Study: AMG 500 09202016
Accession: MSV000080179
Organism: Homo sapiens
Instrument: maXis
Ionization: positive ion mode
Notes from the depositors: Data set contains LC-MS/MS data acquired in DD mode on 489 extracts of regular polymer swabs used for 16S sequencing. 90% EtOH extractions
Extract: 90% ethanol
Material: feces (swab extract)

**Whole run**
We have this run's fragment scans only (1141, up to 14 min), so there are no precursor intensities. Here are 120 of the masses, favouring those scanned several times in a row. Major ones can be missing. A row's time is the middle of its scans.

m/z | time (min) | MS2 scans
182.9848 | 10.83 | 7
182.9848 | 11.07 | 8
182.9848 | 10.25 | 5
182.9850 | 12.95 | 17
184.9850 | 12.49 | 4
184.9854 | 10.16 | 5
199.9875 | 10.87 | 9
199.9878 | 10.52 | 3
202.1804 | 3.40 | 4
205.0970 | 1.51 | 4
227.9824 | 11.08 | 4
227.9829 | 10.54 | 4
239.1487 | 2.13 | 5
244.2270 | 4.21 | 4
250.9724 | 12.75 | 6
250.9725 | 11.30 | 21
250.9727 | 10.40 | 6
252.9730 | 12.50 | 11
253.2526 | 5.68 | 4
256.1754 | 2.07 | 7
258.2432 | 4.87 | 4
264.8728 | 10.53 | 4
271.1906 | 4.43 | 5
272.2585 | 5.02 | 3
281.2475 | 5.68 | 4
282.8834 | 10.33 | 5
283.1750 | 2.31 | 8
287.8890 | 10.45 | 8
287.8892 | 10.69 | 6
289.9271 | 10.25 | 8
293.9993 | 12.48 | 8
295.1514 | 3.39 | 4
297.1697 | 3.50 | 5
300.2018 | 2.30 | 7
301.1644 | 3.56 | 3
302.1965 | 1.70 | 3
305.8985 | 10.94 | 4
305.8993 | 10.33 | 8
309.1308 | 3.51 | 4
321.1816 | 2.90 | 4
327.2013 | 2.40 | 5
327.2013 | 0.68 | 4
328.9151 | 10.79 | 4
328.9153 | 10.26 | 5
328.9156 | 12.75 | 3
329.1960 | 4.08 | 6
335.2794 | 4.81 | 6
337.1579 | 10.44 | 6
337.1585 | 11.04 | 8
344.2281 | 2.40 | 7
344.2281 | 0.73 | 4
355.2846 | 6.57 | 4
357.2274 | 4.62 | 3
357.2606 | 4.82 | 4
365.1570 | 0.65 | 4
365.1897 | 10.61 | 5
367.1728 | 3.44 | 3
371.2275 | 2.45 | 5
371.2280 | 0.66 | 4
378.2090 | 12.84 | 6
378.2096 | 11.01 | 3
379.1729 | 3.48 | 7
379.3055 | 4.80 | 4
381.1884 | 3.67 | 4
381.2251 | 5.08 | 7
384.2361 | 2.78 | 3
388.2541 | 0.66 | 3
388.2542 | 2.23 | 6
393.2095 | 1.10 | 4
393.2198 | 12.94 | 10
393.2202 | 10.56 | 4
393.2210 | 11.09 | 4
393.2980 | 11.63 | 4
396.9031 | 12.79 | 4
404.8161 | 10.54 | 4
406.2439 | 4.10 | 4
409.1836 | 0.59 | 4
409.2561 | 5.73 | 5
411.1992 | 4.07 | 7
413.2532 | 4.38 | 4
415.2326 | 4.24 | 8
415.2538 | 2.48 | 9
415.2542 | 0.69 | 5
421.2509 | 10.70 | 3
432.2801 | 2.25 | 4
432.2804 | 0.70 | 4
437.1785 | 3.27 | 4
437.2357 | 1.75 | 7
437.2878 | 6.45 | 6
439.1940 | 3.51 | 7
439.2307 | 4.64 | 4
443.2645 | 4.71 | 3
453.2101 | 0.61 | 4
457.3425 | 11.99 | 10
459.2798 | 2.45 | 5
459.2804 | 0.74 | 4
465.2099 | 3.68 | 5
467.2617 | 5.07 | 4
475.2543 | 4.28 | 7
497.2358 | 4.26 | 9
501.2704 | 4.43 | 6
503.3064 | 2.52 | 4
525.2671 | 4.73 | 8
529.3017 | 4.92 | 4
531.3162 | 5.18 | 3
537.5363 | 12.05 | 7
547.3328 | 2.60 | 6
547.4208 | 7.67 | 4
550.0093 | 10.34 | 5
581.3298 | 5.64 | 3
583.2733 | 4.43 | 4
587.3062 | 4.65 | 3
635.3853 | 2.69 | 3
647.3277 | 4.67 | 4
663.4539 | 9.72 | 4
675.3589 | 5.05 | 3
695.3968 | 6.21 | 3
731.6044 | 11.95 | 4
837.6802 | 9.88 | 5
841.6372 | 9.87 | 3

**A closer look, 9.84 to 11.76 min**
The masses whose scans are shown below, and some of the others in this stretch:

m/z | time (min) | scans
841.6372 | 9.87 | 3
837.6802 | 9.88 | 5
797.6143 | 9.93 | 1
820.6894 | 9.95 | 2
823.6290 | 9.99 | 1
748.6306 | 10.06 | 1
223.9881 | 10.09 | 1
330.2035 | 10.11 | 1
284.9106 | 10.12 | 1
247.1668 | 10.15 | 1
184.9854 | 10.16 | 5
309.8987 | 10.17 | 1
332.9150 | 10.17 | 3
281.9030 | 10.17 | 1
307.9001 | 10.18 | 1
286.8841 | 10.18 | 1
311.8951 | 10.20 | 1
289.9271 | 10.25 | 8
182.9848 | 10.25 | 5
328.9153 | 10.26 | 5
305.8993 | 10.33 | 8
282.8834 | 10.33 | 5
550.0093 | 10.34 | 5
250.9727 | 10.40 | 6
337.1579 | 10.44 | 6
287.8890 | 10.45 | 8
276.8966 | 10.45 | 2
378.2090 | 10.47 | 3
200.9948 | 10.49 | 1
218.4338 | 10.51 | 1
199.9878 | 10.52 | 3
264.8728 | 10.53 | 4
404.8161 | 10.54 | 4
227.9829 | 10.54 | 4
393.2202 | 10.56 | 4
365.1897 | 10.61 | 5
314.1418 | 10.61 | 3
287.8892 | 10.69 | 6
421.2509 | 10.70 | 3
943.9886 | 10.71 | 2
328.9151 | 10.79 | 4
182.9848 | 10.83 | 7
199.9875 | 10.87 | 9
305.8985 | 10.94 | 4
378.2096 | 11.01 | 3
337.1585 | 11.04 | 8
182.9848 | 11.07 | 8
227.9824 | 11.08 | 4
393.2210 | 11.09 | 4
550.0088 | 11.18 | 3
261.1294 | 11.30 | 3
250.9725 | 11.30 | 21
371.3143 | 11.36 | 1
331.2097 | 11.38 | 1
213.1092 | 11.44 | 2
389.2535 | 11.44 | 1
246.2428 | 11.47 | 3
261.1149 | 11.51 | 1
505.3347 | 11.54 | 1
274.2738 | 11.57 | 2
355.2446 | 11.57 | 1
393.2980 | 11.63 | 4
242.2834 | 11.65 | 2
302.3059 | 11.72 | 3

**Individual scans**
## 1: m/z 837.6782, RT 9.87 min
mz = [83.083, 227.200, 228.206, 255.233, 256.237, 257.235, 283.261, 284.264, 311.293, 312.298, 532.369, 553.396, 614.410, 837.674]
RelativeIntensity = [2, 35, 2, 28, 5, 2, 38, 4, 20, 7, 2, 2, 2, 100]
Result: Best ion formula, uncertain: C48H94NaO9+. This ion alone may not settle the call.
Peak assignments: 227.200 = C14H27O2+; 283.261 = C18H35O2+; 311.293 = C20H39O2+; 837.674 = C48H94NaO9+ (precursor)

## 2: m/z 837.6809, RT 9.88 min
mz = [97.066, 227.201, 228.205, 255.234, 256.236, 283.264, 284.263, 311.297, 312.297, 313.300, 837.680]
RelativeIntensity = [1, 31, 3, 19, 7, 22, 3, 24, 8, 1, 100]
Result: Best ion formula, uncertain: C48H94NaO9+. This ion alone may not settle the call.

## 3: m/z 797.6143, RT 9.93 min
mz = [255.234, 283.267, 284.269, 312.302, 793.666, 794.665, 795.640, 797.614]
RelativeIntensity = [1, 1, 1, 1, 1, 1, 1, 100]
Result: Best ion formula, uncertain: C44H86NaO10+. This ion alone may not settle the call.

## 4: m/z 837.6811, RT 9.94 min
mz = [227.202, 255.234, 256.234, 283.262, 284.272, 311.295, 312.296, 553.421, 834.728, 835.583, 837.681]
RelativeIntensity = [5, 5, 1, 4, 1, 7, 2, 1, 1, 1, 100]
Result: Best ion formula, uncertain: C48H94NaO9+. This ion alone may not settle the call.

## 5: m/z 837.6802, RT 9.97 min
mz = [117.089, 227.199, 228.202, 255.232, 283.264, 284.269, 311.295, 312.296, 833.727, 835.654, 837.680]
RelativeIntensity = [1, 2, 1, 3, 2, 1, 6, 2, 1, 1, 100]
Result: Best ion formula, uncertain: C48H94NaO9+. This ion alone may not settle the call.

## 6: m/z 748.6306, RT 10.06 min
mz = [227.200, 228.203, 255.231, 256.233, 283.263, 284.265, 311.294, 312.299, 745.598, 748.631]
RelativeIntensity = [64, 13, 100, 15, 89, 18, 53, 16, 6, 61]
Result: Tentative formulas, best first: C42H86NO9+ 0.63. Under C42H86NO9+: fragment formulas: 311.294 C20H39O2+, 283.263 C18H35O2+, 255.231 C16H31O2+, 227.200 C14H27O2+. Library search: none.

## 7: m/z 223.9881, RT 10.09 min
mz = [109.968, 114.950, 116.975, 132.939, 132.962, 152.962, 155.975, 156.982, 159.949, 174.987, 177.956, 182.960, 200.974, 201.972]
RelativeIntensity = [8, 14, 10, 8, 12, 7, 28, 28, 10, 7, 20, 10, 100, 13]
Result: Reads as inorganic or metal-containing ion.

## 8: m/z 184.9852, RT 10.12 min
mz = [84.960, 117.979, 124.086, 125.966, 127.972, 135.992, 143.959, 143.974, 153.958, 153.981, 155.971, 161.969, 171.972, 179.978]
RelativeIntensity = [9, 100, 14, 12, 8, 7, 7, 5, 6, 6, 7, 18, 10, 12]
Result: Reads as inorganic or metal-containing ion. This scan alone may not settle the call.

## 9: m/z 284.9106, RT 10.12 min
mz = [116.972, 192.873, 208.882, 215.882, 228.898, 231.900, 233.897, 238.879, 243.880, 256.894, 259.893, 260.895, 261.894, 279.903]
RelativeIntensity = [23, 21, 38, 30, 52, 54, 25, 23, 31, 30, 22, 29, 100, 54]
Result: Reads as inorganic or metal-containing ion. This scan alone may not settle the call.

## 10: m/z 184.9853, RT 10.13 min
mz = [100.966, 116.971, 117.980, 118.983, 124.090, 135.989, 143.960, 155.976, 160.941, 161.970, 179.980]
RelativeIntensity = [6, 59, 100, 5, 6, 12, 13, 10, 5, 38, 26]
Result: Reads as inorganic or metal-containing ion.

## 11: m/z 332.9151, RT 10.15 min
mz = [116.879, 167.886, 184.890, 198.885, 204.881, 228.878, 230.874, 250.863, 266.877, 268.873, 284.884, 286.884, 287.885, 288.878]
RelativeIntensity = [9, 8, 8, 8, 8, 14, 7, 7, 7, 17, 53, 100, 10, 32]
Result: Reads as inorganic or metal-containing ion.

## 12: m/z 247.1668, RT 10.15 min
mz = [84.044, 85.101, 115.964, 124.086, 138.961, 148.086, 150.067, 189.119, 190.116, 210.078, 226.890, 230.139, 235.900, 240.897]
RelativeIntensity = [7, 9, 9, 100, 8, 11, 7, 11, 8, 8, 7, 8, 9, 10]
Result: The ion is C12H19N6+. This scan alone may not settle the call.
Peak assignments: 85.101 = C6H13+; 124.086 = C6H10N3+; 148.086 = C8H10N3+ (loss of C4H9N3); 230.139 = C12H16N5+ (loss of NH3)

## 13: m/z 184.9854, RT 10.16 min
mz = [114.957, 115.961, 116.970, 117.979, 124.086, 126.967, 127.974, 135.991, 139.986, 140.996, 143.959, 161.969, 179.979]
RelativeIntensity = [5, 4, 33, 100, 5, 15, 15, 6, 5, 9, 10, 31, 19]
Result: Reads as inorganic or metal-containing ion.

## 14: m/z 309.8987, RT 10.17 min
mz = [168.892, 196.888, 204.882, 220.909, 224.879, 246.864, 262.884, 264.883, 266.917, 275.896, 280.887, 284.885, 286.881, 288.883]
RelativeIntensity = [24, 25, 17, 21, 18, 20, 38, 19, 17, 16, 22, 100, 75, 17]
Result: Best ion formula, uncertain: C5H6BrNNaO6S+. This scan alone may not settle the call. Much of the strong signal is not assigned to this ion.

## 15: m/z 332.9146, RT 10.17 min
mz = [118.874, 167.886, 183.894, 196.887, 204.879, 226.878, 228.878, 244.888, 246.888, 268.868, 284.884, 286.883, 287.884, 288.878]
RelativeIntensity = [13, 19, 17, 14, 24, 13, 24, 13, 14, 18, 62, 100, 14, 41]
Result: Reads as inorganic or metal-containing ion.

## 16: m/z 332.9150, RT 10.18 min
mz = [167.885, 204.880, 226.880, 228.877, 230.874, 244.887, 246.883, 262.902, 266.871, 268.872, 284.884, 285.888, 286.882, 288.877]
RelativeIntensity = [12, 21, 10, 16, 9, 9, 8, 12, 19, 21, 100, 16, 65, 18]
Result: Reads as inorganic or metal-containing ion.

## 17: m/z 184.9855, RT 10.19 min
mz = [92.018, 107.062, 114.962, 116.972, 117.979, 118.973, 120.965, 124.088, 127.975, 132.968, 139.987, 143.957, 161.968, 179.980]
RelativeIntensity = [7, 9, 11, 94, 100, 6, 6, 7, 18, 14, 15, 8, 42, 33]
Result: Reads as inorganic or metal-containing ion.

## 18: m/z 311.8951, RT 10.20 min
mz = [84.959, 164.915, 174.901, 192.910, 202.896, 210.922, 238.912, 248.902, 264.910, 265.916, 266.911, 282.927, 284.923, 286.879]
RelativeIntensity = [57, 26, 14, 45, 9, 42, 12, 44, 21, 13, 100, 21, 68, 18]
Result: Reads as inorganic or metal-containing ion.

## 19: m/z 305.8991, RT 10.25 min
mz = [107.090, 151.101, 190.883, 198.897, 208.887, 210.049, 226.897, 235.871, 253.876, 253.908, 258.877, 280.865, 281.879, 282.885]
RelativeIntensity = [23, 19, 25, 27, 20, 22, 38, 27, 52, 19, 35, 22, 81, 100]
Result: Reads as inorganic or metal-containing ion. This scan alone may not settle the call.

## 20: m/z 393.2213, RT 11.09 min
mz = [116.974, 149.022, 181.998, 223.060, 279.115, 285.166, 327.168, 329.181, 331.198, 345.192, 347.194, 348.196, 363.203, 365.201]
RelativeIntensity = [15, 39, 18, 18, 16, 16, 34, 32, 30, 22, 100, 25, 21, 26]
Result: No formula scored well. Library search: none.

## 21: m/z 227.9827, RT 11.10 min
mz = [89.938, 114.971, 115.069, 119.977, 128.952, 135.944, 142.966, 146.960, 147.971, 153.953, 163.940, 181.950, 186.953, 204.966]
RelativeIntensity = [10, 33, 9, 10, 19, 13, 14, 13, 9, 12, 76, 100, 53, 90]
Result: Reads as inorganic or metal-containing ion.

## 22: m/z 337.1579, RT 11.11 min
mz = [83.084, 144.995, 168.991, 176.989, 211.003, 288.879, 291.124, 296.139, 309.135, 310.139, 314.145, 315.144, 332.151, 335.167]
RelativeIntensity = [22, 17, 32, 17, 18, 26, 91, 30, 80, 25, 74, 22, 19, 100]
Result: Low-mass fragments fit 83.084 C6H11+. No formula scored well. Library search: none.

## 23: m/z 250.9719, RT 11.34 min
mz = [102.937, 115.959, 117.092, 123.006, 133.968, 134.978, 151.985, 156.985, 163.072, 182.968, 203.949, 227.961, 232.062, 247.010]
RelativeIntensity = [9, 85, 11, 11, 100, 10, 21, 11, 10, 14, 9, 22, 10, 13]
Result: Reads as inorganic or metal-containing ion. This scan alone may not settle the call.

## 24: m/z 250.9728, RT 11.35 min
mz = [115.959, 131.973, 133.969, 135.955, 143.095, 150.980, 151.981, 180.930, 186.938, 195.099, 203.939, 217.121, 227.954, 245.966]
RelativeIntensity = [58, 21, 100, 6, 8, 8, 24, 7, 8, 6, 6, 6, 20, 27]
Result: Reads as inorganic or metal-containing ion.

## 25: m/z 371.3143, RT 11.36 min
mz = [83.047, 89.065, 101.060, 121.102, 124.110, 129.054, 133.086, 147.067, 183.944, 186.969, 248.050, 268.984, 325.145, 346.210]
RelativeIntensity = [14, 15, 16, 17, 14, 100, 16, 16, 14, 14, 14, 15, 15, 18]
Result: Best ion formula, uncertain: C22H43O4+. Much of the strong signal is not assigned to this ion.

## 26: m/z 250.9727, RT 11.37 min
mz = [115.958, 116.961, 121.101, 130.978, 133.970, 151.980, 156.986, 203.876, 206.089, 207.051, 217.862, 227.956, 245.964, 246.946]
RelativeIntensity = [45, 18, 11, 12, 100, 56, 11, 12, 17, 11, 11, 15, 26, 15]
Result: Reads as inorganic or metal-containing ion.

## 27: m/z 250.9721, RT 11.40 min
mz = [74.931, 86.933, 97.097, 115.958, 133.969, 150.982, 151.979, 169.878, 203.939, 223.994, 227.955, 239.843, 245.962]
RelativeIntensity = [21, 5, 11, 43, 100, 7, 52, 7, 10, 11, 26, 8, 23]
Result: Reads as inorganic or metal-containing ion.

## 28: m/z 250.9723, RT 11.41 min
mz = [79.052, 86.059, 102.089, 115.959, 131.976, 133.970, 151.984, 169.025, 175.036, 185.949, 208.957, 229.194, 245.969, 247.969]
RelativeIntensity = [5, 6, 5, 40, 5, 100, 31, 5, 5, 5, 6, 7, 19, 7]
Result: Reads as inorganic or metal-containing ion.

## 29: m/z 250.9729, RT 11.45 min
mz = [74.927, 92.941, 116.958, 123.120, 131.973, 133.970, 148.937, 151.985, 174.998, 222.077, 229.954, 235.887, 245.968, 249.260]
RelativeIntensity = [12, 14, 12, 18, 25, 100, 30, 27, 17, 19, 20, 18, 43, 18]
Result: Reads as inorganic or metal-containing ion. This scan alone may not settle the call.

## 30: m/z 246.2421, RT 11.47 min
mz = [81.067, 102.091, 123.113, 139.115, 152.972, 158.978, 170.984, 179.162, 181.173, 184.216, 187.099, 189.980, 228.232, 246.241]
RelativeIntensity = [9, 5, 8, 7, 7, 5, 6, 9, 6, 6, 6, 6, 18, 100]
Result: Best ion formula, uncertain: C14H32NO2+.

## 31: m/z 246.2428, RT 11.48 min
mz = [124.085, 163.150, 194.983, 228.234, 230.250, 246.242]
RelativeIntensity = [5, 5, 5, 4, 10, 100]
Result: The ion is C14H32NO2+.

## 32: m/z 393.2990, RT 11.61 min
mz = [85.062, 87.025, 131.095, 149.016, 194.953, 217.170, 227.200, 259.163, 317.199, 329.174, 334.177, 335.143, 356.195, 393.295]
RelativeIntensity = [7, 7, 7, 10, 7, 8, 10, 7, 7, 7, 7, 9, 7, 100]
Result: The ion is C24H41O4+. This scan alone may not settle the call.

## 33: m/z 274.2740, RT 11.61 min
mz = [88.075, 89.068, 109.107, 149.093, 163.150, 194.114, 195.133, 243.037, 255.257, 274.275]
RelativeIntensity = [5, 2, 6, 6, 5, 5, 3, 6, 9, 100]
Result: The ion is C16H36NO2+.

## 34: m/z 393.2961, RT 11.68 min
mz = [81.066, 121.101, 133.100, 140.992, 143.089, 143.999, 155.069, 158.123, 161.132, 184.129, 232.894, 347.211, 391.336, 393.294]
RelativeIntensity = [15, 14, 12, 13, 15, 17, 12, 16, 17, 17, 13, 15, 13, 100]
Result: Best ion formula, uncertain: C22H42NaO4+. This ion alone may not settle the call.

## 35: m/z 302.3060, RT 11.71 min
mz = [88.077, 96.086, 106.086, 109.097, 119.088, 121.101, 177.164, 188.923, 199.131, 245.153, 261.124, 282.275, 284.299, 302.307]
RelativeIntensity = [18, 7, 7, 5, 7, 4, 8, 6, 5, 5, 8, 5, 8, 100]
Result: Low-mass fragments fit 106.086 C4H12NO2+. No formula scored well. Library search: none.

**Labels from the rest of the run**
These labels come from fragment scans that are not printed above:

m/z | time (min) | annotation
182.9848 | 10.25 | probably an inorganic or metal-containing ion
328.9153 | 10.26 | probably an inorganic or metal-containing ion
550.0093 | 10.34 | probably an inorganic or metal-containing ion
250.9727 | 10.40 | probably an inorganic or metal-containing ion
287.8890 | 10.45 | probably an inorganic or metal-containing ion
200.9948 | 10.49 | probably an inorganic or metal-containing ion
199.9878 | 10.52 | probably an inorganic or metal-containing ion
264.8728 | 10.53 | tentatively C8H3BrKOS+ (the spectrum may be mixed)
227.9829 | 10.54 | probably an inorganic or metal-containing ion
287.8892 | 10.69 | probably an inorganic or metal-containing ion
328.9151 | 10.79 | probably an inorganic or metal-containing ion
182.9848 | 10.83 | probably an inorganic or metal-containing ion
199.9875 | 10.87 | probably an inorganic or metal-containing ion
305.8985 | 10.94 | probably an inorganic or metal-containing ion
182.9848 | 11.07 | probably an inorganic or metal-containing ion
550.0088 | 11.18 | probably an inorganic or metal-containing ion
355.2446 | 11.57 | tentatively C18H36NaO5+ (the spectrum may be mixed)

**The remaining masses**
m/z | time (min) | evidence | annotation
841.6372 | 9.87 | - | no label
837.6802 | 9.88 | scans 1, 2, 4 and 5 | tentatively C48H94NaO9+
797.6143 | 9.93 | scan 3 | tentatively C44H86NaO10+
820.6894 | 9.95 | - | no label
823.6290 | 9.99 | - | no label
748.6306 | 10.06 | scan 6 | no label
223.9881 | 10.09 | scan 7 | probably an inorganic or metal-containing ion
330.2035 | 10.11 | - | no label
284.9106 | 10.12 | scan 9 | probably an inorganic or metal-containing ion
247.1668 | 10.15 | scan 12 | probably C12H19N6+
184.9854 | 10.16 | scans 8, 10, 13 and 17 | probably an inorganic or metal-containing ion
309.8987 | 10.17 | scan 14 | tentatively C5H6BrNNaO6S+ (the spectrum may be mixed)
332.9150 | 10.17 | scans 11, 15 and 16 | probably an inorganic or metal-containing ion
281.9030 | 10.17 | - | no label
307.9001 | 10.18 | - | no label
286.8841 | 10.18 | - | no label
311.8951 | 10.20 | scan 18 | probably an inorganic or metal-containing ion
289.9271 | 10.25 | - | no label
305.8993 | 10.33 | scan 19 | probably an inorganic or metal-containing ion
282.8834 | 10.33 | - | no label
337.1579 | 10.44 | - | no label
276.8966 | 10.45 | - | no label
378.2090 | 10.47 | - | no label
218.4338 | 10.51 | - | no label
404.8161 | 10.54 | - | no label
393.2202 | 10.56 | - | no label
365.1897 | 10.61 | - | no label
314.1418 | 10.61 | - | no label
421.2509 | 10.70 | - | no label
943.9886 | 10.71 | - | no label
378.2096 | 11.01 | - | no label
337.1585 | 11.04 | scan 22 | no label
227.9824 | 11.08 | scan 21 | probably an inorganic or metal-containing ion
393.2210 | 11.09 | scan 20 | no label
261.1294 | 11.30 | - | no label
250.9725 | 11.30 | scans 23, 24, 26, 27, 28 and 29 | probably an inorganic or metal-containing ion
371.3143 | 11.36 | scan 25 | tentatively C22H43O4+ (the spectrum may be mixed)
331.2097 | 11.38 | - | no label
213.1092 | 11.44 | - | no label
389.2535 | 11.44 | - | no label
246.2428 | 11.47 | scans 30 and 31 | tentatively C14H32NO2+
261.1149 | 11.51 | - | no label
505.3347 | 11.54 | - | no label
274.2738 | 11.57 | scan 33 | probably C16H36NO2+
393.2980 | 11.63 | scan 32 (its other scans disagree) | probably C24H41O4+
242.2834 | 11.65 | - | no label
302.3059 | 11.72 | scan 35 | no label